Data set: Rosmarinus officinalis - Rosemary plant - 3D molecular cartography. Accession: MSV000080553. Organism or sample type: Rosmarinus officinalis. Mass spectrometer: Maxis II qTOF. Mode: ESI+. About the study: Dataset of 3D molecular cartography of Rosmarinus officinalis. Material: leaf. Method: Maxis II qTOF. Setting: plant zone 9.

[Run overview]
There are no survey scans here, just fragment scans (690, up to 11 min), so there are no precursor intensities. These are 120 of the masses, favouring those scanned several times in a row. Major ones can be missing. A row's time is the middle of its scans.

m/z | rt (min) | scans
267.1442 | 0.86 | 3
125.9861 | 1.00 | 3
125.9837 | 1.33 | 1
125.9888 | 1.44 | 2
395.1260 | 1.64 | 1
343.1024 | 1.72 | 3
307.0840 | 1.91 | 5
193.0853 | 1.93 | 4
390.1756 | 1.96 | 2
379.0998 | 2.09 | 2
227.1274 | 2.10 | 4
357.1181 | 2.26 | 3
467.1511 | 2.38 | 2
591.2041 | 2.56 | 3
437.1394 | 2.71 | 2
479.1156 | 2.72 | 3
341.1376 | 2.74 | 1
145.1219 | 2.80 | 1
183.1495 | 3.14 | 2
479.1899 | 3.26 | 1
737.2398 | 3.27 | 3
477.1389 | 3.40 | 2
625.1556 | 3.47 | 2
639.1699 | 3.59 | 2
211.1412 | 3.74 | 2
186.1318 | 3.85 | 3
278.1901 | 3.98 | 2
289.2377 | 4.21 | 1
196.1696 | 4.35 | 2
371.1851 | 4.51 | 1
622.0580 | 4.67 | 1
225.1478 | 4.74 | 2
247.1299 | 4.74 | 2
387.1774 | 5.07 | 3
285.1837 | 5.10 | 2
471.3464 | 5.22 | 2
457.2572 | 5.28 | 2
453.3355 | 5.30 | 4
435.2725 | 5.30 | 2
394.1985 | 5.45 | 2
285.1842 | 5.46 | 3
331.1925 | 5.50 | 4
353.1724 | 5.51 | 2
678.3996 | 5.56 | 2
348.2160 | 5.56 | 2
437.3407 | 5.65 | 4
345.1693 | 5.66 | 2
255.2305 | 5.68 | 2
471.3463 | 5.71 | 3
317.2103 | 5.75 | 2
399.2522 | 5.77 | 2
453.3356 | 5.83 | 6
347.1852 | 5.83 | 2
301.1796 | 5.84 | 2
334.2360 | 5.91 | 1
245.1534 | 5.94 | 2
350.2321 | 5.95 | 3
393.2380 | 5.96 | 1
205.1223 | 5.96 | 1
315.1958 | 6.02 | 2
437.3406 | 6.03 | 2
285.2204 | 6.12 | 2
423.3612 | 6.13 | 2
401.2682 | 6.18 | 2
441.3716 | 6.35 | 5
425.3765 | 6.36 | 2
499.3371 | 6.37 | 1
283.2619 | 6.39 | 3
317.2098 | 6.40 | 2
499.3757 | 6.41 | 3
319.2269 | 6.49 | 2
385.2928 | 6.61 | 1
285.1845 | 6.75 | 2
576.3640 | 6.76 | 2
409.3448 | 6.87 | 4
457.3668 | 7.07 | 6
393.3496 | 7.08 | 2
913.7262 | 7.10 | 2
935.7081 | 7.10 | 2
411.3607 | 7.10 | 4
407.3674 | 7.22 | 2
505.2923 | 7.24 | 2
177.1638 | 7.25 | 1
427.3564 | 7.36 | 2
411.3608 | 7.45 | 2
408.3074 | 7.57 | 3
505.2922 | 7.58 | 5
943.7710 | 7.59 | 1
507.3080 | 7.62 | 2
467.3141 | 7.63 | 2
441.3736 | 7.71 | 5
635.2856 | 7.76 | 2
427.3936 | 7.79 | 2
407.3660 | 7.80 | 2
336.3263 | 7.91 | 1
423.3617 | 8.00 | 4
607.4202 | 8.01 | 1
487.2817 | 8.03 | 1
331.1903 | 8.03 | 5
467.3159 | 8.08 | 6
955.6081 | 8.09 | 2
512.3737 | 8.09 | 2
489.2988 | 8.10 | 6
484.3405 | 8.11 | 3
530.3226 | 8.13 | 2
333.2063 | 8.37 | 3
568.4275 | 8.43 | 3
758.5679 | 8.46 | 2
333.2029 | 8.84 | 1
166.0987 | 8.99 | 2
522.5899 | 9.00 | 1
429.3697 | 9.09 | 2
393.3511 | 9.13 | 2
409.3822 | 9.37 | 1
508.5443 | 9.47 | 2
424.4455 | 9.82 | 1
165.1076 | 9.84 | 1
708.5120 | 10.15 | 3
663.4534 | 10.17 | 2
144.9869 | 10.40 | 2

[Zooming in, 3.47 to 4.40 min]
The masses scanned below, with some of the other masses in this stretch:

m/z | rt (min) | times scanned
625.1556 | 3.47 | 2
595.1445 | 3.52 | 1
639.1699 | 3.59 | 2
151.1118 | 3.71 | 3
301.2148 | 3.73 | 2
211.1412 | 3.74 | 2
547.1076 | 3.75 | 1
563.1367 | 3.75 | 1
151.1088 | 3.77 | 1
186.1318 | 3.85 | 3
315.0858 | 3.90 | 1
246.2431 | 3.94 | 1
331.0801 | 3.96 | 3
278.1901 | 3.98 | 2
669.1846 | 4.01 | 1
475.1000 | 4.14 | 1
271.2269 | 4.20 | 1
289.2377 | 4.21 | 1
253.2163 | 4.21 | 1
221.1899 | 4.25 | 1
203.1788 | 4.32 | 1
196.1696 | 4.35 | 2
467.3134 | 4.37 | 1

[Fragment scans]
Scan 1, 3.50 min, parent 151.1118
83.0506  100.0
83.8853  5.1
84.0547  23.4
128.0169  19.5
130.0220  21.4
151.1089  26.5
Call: C10H15O+; most likely C10H14O as [M+H]+. No structure assigned.

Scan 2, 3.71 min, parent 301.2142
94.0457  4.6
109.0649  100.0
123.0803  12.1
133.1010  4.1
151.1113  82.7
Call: The ion is C20H29O2+. Confidence 1.00.
Peak formulas, by exact mass:
151.1113: C10H15O+
133.1010: C10H13+
123.0803: C8H11O+
109.0649: C7H9O+

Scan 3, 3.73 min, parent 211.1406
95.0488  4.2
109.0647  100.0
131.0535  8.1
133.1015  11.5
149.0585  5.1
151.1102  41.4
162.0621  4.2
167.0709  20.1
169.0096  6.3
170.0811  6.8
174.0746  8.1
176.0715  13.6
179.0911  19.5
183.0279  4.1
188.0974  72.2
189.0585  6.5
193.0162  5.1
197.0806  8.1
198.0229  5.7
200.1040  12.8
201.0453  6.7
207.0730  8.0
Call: Not annotated.

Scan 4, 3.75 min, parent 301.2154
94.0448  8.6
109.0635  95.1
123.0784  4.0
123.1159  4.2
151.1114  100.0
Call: The ion is C20H29O2+. A better scan would help confirm this. Confidence 0.94.
Peak formulas, by exact mass:
151.1114: C10H15O+
123.1159: C9H15+

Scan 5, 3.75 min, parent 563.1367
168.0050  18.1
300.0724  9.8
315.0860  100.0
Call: C26H27O14+; most likely C26H26O14 as [M+H]+. No structure assigned. A better scan would help confirm this. Confidence 0.78.
Peak formulas, by exact mass:
315.0860: C17H15O6+
168.0050: C7H4O5+•

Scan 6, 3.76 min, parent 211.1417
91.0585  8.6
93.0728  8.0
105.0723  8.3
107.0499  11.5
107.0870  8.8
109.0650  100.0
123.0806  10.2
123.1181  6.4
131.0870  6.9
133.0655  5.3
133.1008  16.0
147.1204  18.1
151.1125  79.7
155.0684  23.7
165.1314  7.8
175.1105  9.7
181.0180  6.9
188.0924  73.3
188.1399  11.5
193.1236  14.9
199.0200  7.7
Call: Not annotated.

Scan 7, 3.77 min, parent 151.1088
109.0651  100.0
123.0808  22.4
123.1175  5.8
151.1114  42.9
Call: Unknown.

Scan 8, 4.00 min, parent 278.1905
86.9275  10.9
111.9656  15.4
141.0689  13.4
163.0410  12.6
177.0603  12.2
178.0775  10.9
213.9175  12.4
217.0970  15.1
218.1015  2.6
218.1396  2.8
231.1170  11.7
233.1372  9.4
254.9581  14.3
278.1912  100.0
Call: The ion is C20H24N+. A better scan would help confirm this.

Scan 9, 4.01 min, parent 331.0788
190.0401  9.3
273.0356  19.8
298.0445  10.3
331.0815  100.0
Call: The ion is C17H15O7+. A better scan would help confirm this.

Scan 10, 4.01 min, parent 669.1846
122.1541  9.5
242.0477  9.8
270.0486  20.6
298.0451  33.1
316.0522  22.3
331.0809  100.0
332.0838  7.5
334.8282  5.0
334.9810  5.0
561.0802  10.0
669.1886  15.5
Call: C33H33O15+; most likely C33H32O15 as [M+H]+. No structure assigned. Confidence 0.82.
Chance of each structure for C33H32O15 [M+H]+:
COc1cc(C=CC(=O)OCC2OC(Oc3cc(O)c4c(=O)cc(-c5cc(OC)c(O)c(OC)c5)oc4c3)C(O)C(O)C2O)ccc1O (in silico) (0.15)
none of these (0.85)
Peak formulas, by exact mass:
331.0809: C17H15O7+
298.0451: C16H10O6+•

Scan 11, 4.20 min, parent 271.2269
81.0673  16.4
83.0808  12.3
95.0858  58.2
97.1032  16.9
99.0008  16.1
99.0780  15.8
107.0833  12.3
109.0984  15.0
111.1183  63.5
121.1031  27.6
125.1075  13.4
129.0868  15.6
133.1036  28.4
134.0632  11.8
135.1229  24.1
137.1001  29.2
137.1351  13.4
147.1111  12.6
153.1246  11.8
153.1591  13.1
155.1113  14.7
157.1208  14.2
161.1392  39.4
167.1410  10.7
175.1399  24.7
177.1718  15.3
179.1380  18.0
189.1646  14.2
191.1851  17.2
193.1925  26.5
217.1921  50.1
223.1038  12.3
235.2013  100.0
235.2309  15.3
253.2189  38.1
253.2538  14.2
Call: The ion is C16H31O3+. Some main peaks are unassigned, so the spectrum may be mixed.

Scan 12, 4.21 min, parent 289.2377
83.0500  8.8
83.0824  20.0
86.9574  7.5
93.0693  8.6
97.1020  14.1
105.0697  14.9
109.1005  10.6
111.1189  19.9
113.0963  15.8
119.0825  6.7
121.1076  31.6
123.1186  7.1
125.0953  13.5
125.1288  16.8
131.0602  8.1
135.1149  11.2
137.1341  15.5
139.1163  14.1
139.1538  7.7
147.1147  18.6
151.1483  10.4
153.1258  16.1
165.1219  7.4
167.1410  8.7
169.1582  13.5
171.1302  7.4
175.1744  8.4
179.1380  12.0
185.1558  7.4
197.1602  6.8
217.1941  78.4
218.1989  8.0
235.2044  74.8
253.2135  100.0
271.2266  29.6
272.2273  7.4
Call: C16H33O4+; most likely C16H32O4 as [M+H]+. No structure assigned.

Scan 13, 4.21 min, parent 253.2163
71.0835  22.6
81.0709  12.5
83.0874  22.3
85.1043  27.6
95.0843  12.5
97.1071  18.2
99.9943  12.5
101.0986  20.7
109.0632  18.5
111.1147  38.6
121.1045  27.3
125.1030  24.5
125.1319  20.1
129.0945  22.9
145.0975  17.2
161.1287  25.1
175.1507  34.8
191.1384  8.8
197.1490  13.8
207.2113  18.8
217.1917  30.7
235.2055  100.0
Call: Mass differences fit H2O to 235.2055, CH2O2 to 207.2113. Small ions: 125.1319 C9H17+.

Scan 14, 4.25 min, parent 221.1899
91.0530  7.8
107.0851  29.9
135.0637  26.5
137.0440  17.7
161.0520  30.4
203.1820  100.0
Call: Ion formula probably C15H25O+.

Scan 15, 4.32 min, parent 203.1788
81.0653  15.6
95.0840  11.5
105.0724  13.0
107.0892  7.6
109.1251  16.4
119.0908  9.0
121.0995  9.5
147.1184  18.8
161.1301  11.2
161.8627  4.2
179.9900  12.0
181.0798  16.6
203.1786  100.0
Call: The ion is C15H23+. Some main peaks are unassigned, so the spectrum may be mixed.

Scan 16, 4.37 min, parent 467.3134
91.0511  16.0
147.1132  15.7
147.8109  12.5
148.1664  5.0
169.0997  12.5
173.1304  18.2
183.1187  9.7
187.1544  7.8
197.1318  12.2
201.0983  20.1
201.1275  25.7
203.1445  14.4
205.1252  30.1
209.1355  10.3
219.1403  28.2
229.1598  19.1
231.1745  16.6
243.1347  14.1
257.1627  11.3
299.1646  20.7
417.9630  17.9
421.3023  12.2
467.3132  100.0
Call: Ion formula probably C30H43O4+. A better scan would help confirm this.

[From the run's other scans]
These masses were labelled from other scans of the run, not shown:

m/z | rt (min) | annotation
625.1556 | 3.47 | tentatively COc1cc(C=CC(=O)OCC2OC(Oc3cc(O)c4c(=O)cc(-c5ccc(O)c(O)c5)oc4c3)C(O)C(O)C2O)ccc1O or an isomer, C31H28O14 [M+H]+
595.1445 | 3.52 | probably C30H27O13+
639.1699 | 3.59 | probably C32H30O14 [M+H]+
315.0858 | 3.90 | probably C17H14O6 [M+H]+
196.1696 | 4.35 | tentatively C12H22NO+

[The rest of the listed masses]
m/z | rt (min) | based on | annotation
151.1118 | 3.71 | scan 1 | probably C10H14O [M+H]+
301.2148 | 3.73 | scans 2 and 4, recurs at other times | C20H29O2+ (perhaps background, or a peak's tail)
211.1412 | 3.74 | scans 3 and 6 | unknown
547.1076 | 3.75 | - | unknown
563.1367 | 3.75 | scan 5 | probably C26H26O14 [M+H]+
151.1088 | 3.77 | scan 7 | unknown
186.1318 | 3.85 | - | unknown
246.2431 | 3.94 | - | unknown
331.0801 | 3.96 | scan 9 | probably C17H15O7+
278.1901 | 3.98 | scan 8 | probably C20H24N+
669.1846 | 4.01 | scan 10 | probably C33H32O15 [M+H]+
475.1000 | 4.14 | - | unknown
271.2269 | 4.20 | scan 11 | probably C16H31O3+ (the spectrum may be mixed)
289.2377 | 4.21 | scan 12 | probably C16H32O4 [M+H]+
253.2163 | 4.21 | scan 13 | unknown
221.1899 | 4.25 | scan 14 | tentatively C15H25O+
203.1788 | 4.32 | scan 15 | probably C15H23+ (the spectrum may be mixed)
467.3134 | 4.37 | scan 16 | tentatively C30H43O4+